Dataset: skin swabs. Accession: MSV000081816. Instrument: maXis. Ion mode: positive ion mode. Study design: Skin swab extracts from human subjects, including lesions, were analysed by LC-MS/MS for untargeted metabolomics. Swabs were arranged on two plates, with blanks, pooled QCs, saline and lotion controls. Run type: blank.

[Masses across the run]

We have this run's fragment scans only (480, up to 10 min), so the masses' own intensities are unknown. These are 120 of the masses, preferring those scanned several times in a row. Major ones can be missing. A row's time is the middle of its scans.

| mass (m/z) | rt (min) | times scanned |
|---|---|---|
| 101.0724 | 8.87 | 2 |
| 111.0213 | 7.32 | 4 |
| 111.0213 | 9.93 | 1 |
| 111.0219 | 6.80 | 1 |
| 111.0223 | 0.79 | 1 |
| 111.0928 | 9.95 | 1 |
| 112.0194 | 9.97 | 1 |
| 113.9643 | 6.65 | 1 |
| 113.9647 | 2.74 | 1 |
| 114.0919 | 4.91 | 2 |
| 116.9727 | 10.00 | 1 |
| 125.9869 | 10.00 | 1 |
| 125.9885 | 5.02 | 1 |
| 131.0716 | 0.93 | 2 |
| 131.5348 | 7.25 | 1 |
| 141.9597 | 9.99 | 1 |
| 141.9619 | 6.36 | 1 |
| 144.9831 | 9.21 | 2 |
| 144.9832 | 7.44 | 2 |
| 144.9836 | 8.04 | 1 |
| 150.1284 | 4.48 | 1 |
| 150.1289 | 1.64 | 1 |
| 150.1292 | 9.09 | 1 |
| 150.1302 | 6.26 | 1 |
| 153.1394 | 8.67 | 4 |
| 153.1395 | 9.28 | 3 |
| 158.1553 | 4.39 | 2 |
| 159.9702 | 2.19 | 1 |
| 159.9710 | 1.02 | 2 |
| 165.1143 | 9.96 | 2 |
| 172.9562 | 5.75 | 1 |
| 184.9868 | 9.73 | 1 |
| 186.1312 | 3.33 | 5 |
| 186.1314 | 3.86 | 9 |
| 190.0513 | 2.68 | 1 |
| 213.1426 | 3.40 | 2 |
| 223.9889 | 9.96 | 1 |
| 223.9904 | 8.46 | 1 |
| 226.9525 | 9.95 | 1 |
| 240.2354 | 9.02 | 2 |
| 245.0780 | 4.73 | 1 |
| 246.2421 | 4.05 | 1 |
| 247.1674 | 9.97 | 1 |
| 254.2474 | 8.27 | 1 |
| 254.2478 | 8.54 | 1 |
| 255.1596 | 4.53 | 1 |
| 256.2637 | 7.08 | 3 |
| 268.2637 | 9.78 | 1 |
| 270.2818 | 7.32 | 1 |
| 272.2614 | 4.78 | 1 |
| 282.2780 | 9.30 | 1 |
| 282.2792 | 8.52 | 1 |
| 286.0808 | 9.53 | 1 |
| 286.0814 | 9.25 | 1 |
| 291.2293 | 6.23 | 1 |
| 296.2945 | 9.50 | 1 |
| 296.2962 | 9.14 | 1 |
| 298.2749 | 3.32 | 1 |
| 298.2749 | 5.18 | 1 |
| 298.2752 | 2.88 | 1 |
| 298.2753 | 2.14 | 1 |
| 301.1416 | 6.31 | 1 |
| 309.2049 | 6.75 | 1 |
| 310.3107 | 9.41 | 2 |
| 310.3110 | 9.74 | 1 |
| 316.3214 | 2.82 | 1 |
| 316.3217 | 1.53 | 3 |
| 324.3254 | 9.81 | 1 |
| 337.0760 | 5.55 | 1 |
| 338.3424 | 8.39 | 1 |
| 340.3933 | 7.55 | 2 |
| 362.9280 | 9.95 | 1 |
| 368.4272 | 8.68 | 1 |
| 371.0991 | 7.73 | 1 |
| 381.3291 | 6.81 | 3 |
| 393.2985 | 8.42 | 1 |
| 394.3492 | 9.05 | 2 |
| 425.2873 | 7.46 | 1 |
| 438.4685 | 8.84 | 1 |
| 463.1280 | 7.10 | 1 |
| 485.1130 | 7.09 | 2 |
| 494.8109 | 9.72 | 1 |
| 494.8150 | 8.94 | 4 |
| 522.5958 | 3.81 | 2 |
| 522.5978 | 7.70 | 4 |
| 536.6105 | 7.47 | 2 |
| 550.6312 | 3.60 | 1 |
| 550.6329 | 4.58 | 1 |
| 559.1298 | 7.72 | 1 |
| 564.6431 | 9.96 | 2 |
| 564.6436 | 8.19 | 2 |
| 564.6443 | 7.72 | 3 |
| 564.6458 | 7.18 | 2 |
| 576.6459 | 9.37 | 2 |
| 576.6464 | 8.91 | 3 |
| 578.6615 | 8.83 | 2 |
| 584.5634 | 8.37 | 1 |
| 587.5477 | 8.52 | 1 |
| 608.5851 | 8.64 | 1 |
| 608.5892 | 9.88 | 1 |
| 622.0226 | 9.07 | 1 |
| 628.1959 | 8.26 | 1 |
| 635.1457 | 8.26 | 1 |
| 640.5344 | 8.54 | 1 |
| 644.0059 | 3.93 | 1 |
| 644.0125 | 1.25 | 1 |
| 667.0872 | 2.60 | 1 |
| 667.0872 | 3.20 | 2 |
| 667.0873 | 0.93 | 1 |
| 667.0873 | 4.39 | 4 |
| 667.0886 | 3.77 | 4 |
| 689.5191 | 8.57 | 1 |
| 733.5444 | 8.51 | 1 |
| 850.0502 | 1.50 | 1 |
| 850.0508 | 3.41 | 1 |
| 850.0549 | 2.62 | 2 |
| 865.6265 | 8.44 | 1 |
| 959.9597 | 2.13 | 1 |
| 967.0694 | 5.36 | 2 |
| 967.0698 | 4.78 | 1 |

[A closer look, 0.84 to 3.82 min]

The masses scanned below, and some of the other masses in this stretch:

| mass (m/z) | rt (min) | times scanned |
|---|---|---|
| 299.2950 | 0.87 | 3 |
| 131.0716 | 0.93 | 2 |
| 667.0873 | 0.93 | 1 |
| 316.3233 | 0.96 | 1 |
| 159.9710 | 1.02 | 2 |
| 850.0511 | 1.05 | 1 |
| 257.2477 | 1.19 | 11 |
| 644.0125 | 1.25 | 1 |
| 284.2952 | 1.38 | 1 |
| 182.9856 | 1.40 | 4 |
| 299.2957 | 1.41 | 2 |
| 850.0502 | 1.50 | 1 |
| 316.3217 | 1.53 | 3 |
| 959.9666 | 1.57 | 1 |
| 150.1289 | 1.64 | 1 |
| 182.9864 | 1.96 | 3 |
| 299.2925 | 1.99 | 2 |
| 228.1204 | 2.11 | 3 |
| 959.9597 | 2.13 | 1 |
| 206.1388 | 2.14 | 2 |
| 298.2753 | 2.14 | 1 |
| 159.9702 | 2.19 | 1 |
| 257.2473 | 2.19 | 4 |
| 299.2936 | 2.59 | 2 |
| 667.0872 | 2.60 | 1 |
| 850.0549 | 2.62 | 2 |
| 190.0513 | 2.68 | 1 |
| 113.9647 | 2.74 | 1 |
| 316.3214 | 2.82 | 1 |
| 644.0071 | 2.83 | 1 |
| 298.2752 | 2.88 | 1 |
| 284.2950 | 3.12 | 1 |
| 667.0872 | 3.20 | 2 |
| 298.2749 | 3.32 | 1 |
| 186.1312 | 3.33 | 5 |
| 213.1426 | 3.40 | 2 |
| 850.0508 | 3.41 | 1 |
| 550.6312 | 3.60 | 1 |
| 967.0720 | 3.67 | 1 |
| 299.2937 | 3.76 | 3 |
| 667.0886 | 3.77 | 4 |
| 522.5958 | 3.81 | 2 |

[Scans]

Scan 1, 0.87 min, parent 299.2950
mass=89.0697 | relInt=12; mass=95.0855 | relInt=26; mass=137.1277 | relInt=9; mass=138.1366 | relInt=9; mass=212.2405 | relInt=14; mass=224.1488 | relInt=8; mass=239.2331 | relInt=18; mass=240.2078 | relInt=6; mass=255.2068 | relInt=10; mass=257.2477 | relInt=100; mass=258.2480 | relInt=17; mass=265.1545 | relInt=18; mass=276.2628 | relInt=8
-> Tentatively Isopropyl palmitate, CCCCCCCCCCCCCCCC(=O)OC(C)C or a related isomer (C19H38O2, [M+H]+). (p = 0.53). Likely class: Fatty Acyls.
Ranked candidates for C19H38O2 [M+H]+: 40% Isopropyl palmitate, CCCCCCCCCCCCCCCC(=O)OC(C)C | 60% none of these
Fragment ions: 257.2477 C16H33O2+ (loss of C3H6) | 95.0855 C7H11+

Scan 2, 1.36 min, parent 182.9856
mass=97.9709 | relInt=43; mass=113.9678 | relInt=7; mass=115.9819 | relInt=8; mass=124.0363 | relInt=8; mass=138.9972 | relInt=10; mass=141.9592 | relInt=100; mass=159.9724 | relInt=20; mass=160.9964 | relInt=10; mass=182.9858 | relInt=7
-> Reads as inorganic or metal-containing ion. (p = 0.80)

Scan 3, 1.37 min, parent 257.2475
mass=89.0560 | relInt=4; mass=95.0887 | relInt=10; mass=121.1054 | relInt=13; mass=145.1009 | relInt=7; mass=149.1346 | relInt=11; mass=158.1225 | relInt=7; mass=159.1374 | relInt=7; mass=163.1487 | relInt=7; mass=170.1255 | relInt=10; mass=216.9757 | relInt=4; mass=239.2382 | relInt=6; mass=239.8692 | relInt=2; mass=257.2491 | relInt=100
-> Ion formula probably C16H33O2+. This scan alone may not settle the call.

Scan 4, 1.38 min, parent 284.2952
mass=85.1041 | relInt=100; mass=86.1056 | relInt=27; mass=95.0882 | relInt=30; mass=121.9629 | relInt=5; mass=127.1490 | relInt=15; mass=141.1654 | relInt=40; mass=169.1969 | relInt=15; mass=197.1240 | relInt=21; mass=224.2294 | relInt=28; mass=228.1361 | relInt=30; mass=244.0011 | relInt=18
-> Ion formula probably C18H38NO+. Much of the strong signal is not assigned to this ion.

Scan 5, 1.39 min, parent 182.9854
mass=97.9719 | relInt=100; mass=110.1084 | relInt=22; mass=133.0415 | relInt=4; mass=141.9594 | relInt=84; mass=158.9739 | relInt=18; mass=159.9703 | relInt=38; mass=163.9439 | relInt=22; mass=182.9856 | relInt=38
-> Likely iron adduct ion: FeC5H7N2O2+. (p = 0.70)

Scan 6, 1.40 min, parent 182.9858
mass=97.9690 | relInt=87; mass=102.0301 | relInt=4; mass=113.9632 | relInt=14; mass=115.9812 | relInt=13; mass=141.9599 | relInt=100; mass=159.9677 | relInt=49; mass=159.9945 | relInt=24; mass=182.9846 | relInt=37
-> Reads as inorganic or metal-containing ion. (p = 0.80)

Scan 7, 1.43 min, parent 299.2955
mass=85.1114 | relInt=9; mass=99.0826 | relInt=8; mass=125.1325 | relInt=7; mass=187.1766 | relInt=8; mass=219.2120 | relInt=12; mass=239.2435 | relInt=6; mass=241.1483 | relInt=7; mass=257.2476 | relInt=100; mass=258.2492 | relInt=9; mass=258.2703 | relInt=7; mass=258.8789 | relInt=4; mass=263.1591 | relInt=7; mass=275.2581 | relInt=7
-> Ion C19H39O2+, likely [M+H]+ of C19H38O2; structure open. (p = 0.94). Likely class: Fatty Acyls.
Ranked candidates for C19H38O2 [M+H]+: 31% Isopropyl palmitate, CCCCCCCCCCCCCCCC(=O)OC(C)C | 5% Propyl palmitate, CCCCCCCCCCCCCCCC(=O)OCCC | 64% none of these
Fragment ions: 257.2476 C16H33O2+ (loss of C3H6) | 219.2120 C16H27+ | 125.1325 C9H17+

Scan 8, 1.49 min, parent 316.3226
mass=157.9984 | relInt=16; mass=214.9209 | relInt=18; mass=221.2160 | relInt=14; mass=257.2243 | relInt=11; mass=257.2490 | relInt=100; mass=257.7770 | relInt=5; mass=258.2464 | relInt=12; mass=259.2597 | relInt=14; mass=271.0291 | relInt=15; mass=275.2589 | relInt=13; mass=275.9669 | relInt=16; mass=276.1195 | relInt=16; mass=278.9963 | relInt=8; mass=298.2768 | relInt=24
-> Ion formula probably C19H42NO2+. This scan alone may not settle the call. Much of the strong signal is not assigned to this ion.

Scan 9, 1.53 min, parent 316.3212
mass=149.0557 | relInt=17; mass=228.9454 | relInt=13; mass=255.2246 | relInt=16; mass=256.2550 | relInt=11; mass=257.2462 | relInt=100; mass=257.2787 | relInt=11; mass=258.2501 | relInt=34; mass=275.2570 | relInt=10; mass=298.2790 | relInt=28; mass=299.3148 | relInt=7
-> Ion formula probably C19H42NO2+. Much of the strong signal is not assigned to this ion.

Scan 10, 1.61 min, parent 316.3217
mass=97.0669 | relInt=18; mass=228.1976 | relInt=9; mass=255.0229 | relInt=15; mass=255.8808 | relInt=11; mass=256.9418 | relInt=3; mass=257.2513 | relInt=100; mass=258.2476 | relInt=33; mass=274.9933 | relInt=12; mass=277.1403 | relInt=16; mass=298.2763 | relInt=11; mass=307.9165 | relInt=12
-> Ion formula probably C19H42NO2+. This scan alone may not settle the call. Much of the strong signal is not assigned to this ion.

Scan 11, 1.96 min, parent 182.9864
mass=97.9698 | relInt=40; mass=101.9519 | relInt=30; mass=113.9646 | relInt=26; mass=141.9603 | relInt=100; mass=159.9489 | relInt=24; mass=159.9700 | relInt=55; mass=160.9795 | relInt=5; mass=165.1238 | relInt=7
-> Reads as inorganic or metal-containing ion. (p = 0.80)

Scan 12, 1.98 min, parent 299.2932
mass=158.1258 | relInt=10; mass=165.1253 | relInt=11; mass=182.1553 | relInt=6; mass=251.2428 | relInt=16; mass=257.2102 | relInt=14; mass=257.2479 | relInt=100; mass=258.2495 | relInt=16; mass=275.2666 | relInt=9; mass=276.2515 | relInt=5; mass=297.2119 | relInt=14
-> Tentatively Isopropyl palmitate, CCCCCCCCCCCCCCCC(=O)OC(C)C or a related isomer (C19H38O2, [M+H]+). (p = 0.52). Likely class: Fatty Acyls.
Fragment ions: 257.2479 C16H33O2+ (loss of C3H6)

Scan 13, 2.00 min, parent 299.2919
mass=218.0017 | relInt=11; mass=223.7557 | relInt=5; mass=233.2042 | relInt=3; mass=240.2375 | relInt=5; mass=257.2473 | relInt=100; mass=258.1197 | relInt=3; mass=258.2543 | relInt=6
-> Ion formula probably C19H39O2+. (p = 0.75).
Ranked candidates for C19H38O2 [M+H]+: 9% Isopropyl palmitate, CCCCCCCCCCCCCCCC(=O)OC(C)C | 4% Methyl stearate, CCCCCCCCCCCCCCCCCC(=O)OC | 87% none of these
Fragment ions: 257.2473 C16H33O2+ (loss of C3H6)

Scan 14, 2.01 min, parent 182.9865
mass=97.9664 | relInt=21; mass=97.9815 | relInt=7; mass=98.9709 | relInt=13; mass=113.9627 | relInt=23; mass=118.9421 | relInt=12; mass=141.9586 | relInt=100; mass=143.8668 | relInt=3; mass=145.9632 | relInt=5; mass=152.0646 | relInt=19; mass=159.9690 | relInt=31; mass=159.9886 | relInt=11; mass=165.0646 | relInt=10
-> Likely iron adduct ion: FeC5H7N2O2+. (p = 0.70)

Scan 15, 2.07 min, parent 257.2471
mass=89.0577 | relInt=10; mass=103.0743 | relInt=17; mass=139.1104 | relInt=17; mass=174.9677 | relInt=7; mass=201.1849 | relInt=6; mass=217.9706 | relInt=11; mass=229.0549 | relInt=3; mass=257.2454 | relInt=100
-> Ion C16H33O2+, likely [M+H]+ of C16H32O2; structure open. (p = 0.73).
Ranked candidates for C16H32O2 [M+H]+: 14% Butyl laurate, CCCCCCCCCCCC(=O)OCCCC | 8% Dodecyl butyrate, CCCCCCCCCCCCOC(=O)CCC | 6% Tetradecyl acetate, CCCCCCCCCCCCCCOC(C)=O | 6% Ethyl myristate, CCCCCCCCCCCCCC(=O)OCC | 5% Methyl pentadecanoate, CCCCCCCCCCCCCCC(=O)OC | 61% none of these
Fragment ions: 257.2454 C16H33O2+ (precursor) | 201.1849 C12H25O2+ (loss of C4H8) | 139.1104 C9H15O+ | 103.0743 C5H11O2+

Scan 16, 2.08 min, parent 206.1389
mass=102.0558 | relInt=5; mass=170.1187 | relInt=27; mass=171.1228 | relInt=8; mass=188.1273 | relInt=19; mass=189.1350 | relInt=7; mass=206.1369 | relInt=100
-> Ion C9H20NO4+, likely [M+H]+ of C9H19NO4; structure open. (p = 0.79).
Ranked candidates for C9H19NO4 [M+H]+: 26% Dexpanthenol, CC(C)(CO)C(O)C(=O)NCCCO | 74% none of these
Fragment ions: 206.1369 C9H20NO4+ (precursor) | 188.1273 C9H18NO3+ (loss of H2O) | 170.1187 C9H16NO2+ (loss of 2 H2O) | 102.0558 C4H8NO2+

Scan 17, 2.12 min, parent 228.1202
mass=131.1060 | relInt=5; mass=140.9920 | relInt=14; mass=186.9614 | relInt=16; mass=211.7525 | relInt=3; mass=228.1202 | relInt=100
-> Composition C9H19NNaO4+; not identified further. This ion alone may not settle the call.

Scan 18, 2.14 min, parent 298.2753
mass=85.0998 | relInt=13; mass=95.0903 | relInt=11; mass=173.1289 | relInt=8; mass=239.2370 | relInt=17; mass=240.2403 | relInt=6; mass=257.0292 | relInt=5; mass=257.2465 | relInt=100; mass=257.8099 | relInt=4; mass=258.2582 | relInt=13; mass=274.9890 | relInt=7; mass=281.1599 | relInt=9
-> Ion formula probably C18H36NO2+. This ion alone may not settle the call. (p = 0.58).
Fragment ions: 257.2465 C16H33O2+ (loss of C2H3N) | 239.2370 C16H31O+ (loss of C2H5NO) | 85.0998 C6H13+

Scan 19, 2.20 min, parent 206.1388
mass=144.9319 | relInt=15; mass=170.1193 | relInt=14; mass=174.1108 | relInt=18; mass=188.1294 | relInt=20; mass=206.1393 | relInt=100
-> Ion C9H20NO4+, likely [M+H]+ of C9H19NO4; structure open. (p = 0.79).
Ranked candidates for C9H19NO4 [M+H]+: 26% Dexpanthenol, CC(C)(CO)C(O)C(=O)NCCCO | 8% 2-propylazepane-3,4,5,6-tetrol, CCCC1NCC(O)C(O)C(O)C1O | 8% 2-(hydroxymethyl)-6-propylpiperidine-3,4,5-triol, CCCC1NC(CO)C(O)C(O)C1O | 7% CCCC(O)C1NC(CO)C(O)C1O | 51% none of these
Fragment ions: 206.1393 C9H20NO4+ (precursor) | 188.1294 C9H18NO3+ (loss of H2O) | 174.1108 C8H16NO3+ (loss of CH4O) | 170.1193 C9H16NO2+ (loss of 2 H2O)

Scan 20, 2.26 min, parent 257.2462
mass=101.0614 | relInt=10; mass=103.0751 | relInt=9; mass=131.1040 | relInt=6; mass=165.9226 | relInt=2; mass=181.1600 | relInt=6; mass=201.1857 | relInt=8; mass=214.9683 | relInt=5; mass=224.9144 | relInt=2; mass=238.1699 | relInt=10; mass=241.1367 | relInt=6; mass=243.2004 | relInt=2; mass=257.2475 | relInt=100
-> Ion formula probably C16H33O2+. This scan alone may not settle the call.

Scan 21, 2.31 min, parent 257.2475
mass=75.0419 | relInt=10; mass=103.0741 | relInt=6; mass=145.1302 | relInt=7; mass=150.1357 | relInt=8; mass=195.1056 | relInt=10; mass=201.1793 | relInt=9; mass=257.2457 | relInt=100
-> Ion formula probably C16H33O2+.

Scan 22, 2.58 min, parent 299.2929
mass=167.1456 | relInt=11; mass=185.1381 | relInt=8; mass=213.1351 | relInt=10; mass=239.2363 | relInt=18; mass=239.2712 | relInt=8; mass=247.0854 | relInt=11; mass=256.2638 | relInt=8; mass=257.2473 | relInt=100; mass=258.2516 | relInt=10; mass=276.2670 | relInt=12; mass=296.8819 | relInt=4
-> Tentatively Isopropyl palmitate, CCCCCCCCCCCCCCCC(=O)OC(C)C or a related isomer (C19H38O2, [M+H]+). (p = 0.50). Likely class: Fatty Acyls.
Ranked candidates for C19H38O2 [M+H]+: 39% Isopropyl palmitate, CCCCCCCCCCCCCCCC(=O)OC(C)C | 61% none of these
Fragment ions: 257.2473 C16H33O2+ (loss of C3H6) | 239.2712 C17H35+ (loss of C2H4O2) | 239.2363 C16H31O+ (loss of C3H8O)

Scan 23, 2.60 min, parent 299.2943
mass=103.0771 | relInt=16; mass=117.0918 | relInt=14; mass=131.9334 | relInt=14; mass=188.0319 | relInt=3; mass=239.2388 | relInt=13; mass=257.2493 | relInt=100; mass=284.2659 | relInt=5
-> Ion C19H39O2+, likely [M+H]+ of C19H38O2; structure open. (p = 0.94). Likely class: Fatty Acyls.
Ranked candidates for C19H38O2 [M+H]+: 46% Isopropyl palmitate, CCCCCCCCCCCCCCCC(=O)OC(C)C | 7% Methyl stearate, CCCCCCCCCCCCCCCCCC(=O)OC | 47% none of these
Fragment ions: 257.2493 C16H33O2+ (loss of C3H6) | 239.2388 C16H31O+ (loss of C3H8O) | 117.0918 C6H13O2+ | 103.0771 C5H11O2+

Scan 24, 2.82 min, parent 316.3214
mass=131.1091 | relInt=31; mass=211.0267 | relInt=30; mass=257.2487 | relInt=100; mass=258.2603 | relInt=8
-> Composition C19H42NO2+; not identified further. (p = 0.92). Likely class: Fatty Acyls.
Ranked candidates for C19H38O2 [M+NH4]+: 25% Isopropyl palmitate, CCCCCCCCCCCCCCCC(=O)OC(C)C | 6% dodecan-6-yl heptanoate, CCCCCCC(=O)OC(CCCCC)CCCCCC | 4% propan-2-yl 4,8,12-trimethyltridecanoate, CC(C)CCCC(C)CCCC(C)CCC(=O)OC(C)C | 4% FA 19:0, CCCCCCCCCCCCCCCCCCC(=O)O | 3% 10-methylundecyl heptanoate, CCCCCCC(=O)OCCCCCCCCCC(C)C | 58% none of these
Fragment ions: 257.2487 C16H33O2+ (loss of C3H9N)

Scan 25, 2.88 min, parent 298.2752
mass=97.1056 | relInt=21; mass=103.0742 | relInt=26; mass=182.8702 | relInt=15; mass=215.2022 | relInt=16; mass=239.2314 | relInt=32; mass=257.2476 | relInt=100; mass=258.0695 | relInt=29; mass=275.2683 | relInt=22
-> Ion formula probably C18H36NO2+. (p = 0.66).
Fragment ions: 257.2476 C16H33O2+ (loss of C2H3N) | 215.2022 C13H27O2+ (loss of C5H9N) | 103.0742 C5H11O2+

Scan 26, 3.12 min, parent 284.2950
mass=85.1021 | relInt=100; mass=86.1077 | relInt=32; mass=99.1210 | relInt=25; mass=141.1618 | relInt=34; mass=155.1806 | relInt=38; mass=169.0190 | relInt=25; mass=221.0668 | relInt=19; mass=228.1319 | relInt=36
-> Composition C18H38NO+; not identified further. (p = 0.95).
Fragment ions: 155.1806 C11H23+ | 141.1618 C10H21+ | 85.1021 C6H13+

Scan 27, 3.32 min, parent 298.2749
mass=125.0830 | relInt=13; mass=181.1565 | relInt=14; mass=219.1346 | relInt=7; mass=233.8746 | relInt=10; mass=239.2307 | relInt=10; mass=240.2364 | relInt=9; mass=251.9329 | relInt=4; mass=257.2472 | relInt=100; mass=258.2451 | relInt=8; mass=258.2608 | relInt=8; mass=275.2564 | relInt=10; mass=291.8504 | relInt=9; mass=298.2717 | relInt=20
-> Ion formula probably C18H36NO2+. This ion alone may not settle the call. (p = 0.75).
Fragment ions: 298.2717 C18H36NO2+ (precursor) | 258.2451 C15H32NO2+ (loss of C3H4) | 257.2472 C16H33O2+ (loss of C2H3N) | 181.1565 C12H21O+

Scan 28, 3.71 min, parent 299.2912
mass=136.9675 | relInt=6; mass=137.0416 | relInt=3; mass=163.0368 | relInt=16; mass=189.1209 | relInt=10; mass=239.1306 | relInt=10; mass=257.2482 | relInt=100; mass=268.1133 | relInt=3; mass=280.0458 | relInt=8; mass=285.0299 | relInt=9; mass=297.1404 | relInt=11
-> Ion formula probably C19H39O2+. (p = 0.65).
Ranked candidates for C19H38O2 [M+H]+: 49% Isopropyl palmitate, CCCCCCCCCCCCCCCC(=O)OC(C)C | 51% none of these
Fragment ions: 257.2482 C16H33O2+ (loss of C3H6)

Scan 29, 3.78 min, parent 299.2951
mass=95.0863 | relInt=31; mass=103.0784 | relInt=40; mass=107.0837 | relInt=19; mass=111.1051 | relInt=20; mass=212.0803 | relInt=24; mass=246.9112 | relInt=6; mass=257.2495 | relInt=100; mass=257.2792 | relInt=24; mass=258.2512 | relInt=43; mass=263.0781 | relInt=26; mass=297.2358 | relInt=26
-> Ion formula probably C19H39O2+. Much of the strong signal is not assigned to this ion.

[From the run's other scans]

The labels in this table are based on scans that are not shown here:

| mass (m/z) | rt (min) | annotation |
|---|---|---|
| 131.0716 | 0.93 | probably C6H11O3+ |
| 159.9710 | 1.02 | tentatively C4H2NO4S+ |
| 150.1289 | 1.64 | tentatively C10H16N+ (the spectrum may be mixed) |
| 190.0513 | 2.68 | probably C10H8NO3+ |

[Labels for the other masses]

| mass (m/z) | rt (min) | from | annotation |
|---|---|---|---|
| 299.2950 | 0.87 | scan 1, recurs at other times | tentatively Isopropyl palmitate or an isomer, C19H38O2 [M+H]+, usually a lab contaminant (perhaps background, or a peak's tail) |
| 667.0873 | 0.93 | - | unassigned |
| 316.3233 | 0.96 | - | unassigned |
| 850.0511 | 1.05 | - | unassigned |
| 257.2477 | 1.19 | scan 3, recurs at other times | tentatively C16H33O2+ (perhaps background, or a peak's tail) |
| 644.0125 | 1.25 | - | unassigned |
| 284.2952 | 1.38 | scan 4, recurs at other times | tentatively C18H38NO+ (the spectrum may be mixed) (perhaps background, or a peak's tail) |
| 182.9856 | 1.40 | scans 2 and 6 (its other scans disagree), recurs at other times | probably an inorganic or metal-containing ion (perhaps background, or a peak's tail) |
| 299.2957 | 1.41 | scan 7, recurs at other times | probably C19H38O2 [M+H]+ (perhaps background, or a peak's tail) |
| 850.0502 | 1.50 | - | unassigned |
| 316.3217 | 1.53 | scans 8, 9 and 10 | tentatively C19H42NO2+ (the spectrum may be mixed) |
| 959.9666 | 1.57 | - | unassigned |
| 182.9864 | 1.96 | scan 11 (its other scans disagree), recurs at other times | probably an inorganic or metal-containing ion (perhaps background, or a peak's tail) |
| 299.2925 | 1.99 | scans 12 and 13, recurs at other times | tentatively Isopropyl palmitate or an isomer, C19H38O2 [M+H]+, usually a lab contaminant (perhaps background, or a peak's tail) |
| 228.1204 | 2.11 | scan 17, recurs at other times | probably C9H19NNaO4+ (perhaps background, or a peak's tail) |
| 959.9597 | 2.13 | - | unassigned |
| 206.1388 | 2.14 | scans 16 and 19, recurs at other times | probably C9H19NO4 [M+H]+ (perhaps background, or a peak's tail) |
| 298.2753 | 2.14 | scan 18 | tentatively C18H36NO2+ |
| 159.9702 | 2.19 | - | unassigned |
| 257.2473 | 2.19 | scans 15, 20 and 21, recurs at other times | probably C16H32O2 [M+H]+ (perhaps background, or a peak's tail) |
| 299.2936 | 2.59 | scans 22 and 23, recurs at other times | tentatively Isopropyl palmitate or an isomer, C19H38O2 [M+H]+, usually a lab contaminant (perhaps background, or a peak's tail) |
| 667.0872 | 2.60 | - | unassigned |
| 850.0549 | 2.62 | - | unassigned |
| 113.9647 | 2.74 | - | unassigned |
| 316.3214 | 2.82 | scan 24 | C19H42NO2+ |
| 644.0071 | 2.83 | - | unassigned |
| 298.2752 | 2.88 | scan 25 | tentatively C18H36NO2+ |
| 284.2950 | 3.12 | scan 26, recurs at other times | C18H38NO+ (perhaps background, or a peak's tail) |
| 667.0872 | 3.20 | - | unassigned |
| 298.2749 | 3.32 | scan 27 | tentatively C18H36NO2+ |
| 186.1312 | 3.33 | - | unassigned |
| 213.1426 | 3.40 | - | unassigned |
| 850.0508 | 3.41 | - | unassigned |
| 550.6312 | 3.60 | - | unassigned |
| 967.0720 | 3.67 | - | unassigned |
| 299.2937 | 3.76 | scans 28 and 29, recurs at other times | tentatively C19H39O2+ (perhaps background, or a peak's tail) |
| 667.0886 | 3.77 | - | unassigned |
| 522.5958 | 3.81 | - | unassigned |